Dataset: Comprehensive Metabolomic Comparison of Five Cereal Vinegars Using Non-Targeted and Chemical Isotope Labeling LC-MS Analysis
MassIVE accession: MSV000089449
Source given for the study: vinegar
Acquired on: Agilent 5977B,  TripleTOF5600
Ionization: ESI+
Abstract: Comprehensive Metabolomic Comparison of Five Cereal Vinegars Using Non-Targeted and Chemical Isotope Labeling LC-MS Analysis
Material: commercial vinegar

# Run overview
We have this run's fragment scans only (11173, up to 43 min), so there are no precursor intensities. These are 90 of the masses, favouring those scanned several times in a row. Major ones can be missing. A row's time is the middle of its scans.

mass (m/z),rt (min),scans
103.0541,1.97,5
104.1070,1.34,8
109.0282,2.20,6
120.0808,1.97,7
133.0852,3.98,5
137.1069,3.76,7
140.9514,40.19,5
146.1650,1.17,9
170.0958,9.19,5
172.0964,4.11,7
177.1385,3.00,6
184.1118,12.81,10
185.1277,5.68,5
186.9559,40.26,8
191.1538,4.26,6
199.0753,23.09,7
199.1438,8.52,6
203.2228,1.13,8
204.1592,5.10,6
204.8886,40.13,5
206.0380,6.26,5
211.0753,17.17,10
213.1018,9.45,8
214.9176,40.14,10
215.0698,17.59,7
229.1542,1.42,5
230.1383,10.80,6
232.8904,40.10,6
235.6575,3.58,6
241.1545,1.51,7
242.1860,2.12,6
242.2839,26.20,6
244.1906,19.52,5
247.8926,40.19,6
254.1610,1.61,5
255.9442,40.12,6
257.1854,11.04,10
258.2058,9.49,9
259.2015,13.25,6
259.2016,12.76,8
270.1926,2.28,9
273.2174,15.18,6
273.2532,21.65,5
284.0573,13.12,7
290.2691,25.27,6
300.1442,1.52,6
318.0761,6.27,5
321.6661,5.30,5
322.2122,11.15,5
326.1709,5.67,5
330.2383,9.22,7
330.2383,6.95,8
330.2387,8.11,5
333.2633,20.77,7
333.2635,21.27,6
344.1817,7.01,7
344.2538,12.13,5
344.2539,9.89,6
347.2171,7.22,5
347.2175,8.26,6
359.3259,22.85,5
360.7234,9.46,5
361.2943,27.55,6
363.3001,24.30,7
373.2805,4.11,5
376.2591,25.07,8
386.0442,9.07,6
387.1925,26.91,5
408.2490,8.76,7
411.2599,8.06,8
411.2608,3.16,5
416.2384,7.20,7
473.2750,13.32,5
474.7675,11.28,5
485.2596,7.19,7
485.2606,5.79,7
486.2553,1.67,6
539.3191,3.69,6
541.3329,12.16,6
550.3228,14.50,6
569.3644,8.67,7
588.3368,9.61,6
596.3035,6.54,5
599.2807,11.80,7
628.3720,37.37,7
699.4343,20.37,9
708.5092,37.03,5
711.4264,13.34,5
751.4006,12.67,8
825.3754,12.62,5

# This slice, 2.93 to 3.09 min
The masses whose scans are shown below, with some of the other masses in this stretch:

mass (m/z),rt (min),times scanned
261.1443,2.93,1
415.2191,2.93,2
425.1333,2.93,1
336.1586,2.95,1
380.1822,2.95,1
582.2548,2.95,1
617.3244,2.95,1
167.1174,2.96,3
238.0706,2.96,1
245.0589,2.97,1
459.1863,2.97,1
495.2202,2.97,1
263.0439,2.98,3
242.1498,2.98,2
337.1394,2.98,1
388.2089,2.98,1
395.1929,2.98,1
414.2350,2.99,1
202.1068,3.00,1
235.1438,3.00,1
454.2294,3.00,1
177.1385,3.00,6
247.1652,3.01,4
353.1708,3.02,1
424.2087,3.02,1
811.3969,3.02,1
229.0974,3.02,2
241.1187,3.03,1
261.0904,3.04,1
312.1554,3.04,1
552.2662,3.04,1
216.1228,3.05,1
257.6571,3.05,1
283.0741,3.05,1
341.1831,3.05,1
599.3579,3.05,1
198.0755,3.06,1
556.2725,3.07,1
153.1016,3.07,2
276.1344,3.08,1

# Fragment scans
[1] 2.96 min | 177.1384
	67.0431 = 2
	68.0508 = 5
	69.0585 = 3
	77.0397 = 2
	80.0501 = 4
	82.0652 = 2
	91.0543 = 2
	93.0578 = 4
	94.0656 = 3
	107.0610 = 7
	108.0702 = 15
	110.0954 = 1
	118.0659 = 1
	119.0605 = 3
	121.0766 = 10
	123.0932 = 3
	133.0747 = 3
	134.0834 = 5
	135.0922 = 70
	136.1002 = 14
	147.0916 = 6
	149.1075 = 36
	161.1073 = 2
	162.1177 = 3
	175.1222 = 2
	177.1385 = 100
Likely formula C11H16N2 ([M+H]+, ion C11H17N2+).
Structure candidates for C11H16N2 [M+H]+, most likely first: 1,2,3,4,6,7,8,9-octahydropyrido[1,2-a]benzimidazole, C1CCc2c(nc3n2CCCC3)C1: 0.19 | other: 0.81
Fragment ions: m/z 177.1385 C11H17N2+ (precursor) | m/z 149.1075 C9H13N2+ | m/z 147.0916 C9H11N2+ | m/z 136.1002 C8H12N2+• | m/z 135.0922 C8H11N2+ | m/z 121.0766 C7H9N2+ | m/z 119.0605 C7H7N2+ | m/z 107.0610 C6H7N2+ | m/z 94.0656 C6H8N+ | m/z 80.0501 C5H6N+

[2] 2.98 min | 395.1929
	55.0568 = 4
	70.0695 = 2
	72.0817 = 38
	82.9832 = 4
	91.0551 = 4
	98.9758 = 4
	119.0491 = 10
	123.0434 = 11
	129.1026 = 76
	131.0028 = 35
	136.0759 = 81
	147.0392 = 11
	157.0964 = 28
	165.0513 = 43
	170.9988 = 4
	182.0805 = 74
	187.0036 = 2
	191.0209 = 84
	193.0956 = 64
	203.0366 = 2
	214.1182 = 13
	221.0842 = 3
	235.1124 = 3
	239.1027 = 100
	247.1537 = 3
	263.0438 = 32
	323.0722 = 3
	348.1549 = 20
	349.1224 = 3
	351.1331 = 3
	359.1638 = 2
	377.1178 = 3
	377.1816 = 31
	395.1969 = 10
Likely formula C18H26N4O6 ([M+H]+, ion C18H27N4O6+). Likely class: Polypeptides.
Structure candidates for C18H26N4O6 [M+H]+, most likely first: CC(C)C(NC(=O)CN)C(=O)NCC(=O)NC(Cc1ccc(O)cc1)C(=O)O (in silico): 0.14 | other: 0.86
Fragment ions: m/z 395.1969 C18H27N4O6+ (precursor) | m/z 377.1816 C18H25N4O5+ | m/z 348.1549 C17H22N3O5+ | m/z 263.0438 C12H9NO6+• | m/z 239.1027 C11H15N2O4+ | m/z 214.1182 C9H16N3O3+ | m/z 182.0805 C9H12NO3+ | m/z 165.0513 C4H9N2O5+ | m/z 157.0964 C7H13N2O2+ | m/z 147.0392 C4H7N2O4+ | m/z 136.0759 C8H10NO+ | m/z 129.1026 C6H13N2O+ | m/z 123.0434 C7H7O2+ | m/z 119.0491 C8H7O+ | m/z 91.0551 C7H7+ | m/z 72.0817 C4H10N+

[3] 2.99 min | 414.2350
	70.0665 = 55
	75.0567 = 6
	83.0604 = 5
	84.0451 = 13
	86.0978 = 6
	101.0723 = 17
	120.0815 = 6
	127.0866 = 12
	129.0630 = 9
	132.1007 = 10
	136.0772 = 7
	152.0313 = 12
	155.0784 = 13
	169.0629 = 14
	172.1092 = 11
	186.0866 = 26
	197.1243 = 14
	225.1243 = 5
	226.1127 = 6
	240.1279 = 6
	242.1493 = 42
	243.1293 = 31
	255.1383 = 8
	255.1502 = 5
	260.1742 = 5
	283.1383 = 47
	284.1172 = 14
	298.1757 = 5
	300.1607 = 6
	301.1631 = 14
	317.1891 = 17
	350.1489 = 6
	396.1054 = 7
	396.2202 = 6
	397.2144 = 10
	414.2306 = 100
Fragments with one fitting formula: 120.0815 C8H10N+, 84.0451 C4H6NO+, 83.0604 C4H7N2+. Possible markers: 84.0451 (glutamate or glutamine fragment).

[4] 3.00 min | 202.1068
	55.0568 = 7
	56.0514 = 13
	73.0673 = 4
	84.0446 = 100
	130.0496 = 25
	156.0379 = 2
Likely formula C9H15NO4 ([M+H]+, ion C9H16NO4+). Likely class: Carboxylic acids and derivatives.
Fragment ions: m/z 130.0496 C5H8NO3+ | m/z 84.0446 C4H6NO+

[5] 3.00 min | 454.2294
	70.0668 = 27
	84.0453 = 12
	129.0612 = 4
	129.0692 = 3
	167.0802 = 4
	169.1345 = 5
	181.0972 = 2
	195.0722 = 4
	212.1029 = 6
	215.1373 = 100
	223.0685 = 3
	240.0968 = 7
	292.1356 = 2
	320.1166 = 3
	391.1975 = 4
Likely formula C20H31N5O7 ([M+H]+, ion C20H32N5O7+). Likely class: Polypeptides.
Structure candidates for C20H31N5O7 [M+H]+, most likely first: CC(C)C(NC(=O)C1CCCN1C(=O)C(CCC(N)=O)NC(=O)C1CCC(=O)N1)C(=O)O (in silico): 0.14 | other: 0.86
Fragment ions: m/z 240.0968 C10H14N3O4+ | m/z 212.1029 C9H14N3O3+ | m/z 169.1345 C9H17N2O+ | m/z 84.0453 C4H6NO+

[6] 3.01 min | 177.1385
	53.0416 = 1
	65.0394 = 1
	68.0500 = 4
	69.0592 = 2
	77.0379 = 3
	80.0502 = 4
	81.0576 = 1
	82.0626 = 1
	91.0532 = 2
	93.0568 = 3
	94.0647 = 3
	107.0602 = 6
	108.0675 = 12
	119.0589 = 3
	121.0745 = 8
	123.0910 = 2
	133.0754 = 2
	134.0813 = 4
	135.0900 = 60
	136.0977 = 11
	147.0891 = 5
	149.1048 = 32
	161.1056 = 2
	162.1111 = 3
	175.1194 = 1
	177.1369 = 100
Fragments with one fitting formula: 136.0977 C5H14NO3+, 107.0602 C6H7N2+, 94.0647 C6H8N+, 80.0502 C5H6N+, 68.0500 C4H6N+.

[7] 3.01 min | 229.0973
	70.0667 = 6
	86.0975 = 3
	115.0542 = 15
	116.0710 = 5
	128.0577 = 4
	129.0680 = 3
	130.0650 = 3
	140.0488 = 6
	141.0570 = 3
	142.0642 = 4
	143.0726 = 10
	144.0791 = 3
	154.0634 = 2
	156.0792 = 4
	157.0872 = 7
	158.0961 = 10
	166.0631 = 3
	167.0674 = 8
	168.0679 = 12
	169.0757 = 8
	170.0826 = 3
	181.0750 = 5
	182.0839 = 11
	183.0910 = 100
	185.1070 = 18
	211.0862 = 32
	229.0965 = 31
Likely formula C13H12N2O2 ([M+H]+, ion C13H13N2O2+).
Fragment ions: m/z 229.0965 C13H13N2O2+ (precursor) | m/z 211.0862 C13H11N2O+ | m/z 185.1070 C12H13N2+ | m/z 183.0910 C12H11N2+ | m/z 182.0839 C12H10N2+• | m/z 181.0750 C12H9N2+ | m/z 169.0757 C11H9N2+ | m/z 168.0679 C11H8N2+• | m/z 158.0961 C11H12N+ | m/z 142.0642 C10H8N+ | m/z 140.0488 C10H6N+ | m/z 115.0542 C9H7+

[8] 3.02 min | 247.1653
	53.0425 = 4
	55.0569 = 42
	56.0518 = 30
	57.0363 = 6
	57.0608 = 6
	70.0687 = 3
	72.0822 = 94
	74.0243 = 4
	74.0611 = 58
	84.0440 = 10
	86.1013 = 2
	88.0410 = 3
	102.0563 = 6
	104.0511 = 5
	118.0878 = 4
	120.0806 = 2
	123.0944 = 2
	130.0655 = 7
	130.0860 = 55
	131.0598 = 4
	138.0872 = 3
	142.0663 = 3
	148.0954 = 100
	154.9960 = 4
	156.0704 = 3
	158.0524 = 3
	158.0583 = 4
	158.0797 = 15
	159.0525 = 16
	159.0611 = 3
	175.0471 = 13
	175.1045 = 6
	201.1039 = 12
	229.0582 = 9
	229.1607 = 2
Fragments with one fitting formula: 102.0563 C4H8NO2+, 84.0440 C4H6NO+, 74.0611 C3H8NO+.

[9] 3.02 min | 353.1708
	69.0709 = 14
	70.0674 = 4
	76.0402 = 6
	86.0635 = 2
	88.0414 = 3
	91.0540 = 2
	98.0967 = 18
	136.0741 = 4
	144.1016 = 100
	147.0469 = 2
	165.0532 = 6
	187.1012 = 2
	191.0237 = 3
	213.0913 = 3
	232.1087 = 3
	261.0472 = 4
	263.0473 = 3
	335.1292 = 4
Fragments with one fitting formula: 98.0967 C6H12N+, 76.0402 C2H6NO2+, 69.0709 C5H9+.

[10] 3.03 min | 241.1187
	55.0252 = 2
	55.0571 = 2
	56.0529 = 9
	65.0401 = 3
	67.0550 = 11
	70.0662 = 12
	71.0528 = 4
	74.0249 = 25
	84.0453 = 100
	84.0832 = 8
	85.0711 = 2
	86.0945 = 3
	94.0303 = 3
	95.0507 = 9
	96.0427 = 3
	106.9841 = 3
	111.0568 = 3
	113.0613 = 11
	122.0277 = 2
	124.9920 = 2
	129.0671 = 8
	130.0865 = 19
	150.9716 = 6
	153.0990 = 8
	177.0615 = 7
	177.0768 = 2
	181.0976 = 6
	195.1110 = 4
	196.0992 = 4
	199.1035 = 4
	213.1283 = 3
The ion is C11H17N2O4+. Likely class: Carboxylic acids and derivatives.
Fragment ions: m/z 181.0976 C9H13N2O2+ | m/z 130.0865 C6H12NO2+ | m/z 129.0671 C5H9N2O2+ | m/z 84.0453 C4H6NO+ | m/z 74.0249 C2H4NO2+ | m/z 70.0662 C4H8N+ | m/z 67.0550 C5H7+

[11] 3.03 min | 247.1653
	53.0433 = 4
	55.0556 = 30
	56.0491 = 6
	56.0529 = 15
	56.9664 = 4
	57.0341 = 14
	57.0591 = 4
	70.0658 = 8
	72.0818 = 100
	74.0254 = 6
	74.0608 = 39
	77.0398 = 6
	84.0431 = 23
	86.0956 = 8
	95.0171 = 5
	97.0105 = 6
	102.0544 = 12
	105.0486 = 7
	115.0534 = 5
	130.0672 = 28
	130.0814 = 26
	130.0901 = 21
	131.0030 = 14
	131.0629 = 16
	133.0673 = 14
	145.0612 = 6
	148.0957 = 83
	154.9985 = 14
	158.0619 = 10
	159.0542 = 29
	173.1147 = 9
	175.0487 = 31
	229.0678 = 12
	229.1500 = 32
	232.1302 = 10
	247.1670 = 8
Tentative composition C11H23N2O4+.

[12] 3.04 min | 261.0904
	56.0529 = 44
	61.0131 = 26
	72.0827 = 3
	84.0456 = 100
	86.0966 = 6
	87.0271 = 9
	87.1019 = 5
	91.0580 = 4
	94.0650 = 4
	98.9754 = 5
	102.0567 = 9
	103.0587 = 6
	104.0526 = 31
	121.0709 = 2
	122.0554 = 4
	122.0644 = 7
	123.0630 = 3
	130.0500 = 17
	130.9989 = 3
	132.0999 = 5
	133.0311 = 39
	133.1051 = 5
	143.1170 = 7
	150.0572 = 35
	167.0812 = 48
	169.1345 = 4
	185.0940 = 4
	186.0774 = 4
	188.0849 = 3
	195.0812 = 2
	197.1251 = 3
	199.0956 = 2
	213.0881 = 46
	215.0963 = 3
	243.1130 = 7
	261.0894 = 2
[M+H]+ of C10H16N2O4S. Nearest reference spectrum PyroGlu-Met, CSCCC(NC(=O)C1CCC(=O)N1)C(=O)O; the fit is partial, so an isomer is as likely. Class: Organic acids and derivatives > Carboxylic acids and derivatives.
Fragment ions: m/z 261.0894 C10H17N2O4S+ (precursor) | m/z 213.0881 C9H13N2O4+ | m/z 195.0812 C6H15N2O3S+ | m/z 169.1345 C9H17N2O+ | m/z 167.0812 C8H11N2O2+ | m/z 133.0311 C5H9O2S+ | m/z 130.0500 C5H8NO3+ | m/z 122.0644 C4H12NOS+ | m/z 104.0526 C4H10NS+ | m/z 94.0650 C6H8N+ | m/z 86.0966 C5H12N+ | m/z 84.0456 C4H6NO+

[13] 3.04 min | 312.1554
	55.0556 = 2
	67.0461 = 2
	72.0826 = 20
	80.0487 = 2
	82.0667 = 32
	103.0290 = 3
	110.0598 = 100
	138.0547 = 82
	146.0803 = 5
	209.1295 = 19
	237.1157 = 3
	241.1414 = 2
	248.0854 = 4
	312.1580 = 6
The ion is C14H22N3O5+. This ion alone may not settle the call.
Fragment ions: m/z 312.1580 C14H22N3O5+ (precursor) | m/z 209.1295 C11H17N2O2+ | m/z 146.0803 C6H12NO3+ | m/z 138.0547 C7H8NO2+ | m/z 110.0598 C6H8NO+

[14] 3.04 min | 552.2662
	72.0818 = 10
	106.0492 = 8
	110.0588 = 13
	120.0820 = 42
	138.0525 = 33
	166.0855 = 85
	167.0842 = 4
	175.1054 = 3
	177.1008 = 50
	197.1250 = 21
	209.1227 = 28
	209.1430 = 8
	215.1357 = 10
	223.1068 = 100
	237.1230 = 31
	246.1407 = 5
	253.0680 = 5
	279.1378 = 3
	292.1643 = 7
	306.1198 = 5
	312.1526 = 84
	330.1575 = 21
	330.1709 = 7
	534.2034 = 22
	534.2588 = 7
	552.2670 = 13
Fragments with one fitting formula: 120.0820 C8H10N+, 106.0492 C3H8NO3+, 72.0818 C4H10N+. Possible markers: 120.0820 (phenylalanine immonium).

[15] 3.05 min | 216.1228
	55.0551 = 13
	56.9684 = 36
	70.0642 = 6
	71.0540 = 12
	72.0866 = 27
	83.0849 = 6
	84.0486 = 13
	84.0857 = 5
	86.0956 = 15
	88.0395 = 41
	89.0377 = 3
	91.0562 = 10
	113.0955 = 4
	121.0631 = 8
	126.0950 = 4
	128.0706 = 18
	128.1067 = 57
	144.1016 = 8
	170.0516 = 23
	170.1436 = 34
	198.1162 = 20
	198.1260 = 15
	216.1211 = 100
Fragments with one fitting formula: 88.0395 C3H6NO2+, 86.0956 C5H12N+, 83.0849 C6H11+, 70.0642 C4H8N+, 55.0551 C4H7+. Possible markers: 86.0956 (leucine or isoleucine immonium).

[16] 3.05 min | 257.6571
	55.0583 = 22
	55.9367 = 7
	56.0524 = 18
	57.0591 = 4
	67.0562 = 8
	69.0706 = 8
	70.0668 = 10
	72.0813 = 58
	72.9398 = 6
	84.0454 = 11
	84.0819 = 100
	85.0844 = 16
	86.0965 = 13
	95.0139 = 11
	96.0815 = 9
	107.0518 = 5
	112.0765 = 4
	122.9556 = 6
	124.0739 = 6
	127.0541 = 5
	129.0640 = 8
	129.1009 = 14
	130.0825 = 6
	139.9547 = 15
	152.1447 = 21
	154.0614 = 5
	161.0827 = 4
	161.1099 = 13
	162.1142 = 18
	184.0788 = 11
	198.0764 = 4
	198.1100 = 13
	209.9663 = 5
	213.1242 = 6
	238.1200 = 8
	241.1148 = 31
No confident match or formula.

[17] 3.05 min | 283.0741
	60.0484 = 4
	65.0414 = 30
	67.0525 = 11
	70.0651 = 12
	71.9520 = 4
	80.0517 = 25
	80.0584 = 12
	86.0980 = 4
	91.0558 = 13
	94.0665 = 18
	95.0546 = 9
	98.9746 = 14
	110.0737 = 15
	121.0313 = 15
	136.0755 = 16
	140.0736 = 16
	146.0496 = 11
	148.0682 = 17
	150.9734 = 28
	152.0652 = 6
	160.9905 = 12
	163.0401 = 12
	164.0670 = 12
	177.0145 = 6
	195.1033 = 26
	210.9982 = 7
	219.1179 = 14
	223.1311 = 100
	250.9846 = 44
Appears at about the same time as scan 12, and the two masses fit one molecule, C10H16N2O4S, as [M+H]+ there and [M+Na]+ here. So this ion is probably C10H16N2NaO4S+.

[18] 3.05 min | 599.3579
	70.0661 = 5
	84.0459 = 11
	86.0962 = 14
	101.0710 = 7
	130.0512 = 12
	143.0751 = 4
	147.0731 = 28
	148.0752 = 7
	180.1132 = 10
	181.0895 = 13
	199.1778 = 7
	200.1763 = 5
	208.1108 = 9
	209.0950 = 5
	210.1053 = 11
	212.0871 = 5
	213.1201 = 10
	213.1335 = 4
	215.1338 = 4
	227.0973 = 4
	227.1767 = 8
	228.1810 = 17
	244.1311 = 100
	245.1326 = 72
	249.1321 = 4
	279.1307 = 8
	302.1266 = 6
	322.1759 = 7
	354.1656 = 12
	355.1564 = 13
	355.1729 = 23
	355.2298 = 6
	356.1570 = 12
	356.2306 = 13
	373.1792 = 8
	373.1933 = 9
Likely formula C27H47N7O8 ([M+H]+, ion C27H48N7O8+). Likely class: Polypeptides. What was isolated is the M+1 isotope of that ion.

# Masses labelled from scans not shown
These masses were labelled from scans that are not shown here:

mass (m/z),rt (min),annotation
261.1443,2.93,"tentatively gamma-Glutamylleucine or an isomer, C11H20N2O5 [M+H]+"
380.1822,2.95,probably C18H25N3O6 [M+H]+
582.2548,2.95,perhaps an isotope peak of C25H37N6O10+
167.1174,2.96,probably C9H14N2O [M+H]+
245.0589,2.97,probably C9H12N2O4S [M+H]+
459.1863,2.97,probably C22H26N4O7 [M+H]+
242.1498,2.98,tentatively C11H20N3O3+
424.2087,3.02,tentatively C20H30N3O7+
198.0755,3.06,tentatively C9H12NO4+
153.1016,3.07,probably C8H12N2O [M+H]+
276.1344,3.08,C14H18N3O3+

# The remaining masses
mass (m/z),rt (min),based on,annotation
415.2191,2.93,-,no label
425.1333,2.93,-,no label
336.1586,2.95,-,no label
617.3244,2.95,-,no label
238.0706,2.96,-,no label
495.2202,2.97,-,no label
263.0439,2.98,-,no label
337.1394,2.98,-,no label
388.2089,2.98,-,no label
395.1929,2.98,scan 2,probably C18H26N4O6 [M+H]+
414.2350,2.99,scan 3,no label
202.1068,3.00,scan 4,probably C9H15NO4 [M+H]+
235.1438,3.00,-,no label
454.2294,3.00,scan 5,probably C20H31N5O7 [M+H]+
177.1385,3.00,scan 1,probably C11H16N2 [M+H]+
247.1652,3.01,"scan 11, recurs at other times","tentatively C11H23N2O4+ (perhaps background, or a peak's tail)"
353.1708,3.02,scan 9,no label
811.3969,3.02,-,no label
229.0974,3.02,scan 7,probably C13H12N2O2 [M+H]+
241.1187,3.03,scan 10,C11H17N2O4+
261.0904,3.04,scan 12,"tentatively PyroGlu-Met or an isomer, C10H16N2O4S [M+H]+"
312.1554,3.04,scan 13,probably C14H22N3O5+
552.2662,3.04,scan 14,no label
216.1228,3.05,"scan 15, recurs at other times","no label (perhaps background, or a peak's tail)"
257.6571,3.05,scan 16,no label
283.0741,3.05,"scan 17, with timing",probably [M+Na]+ of the molecule that gives 261.0904 (tentatively PyroGlu-Met or an isomer)
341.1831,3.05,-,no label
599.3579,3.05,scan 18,perhaps an isotope peak of C27H48N7O8+
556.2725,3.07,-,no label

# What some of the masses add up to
- At 3.04 min, 2 masses probably come from one molecule, tentatively PyroGlu-Met or an isomer (C10H16N2O4S): 261.0904 [M+H]+ and 283.0741 [M+Na]+.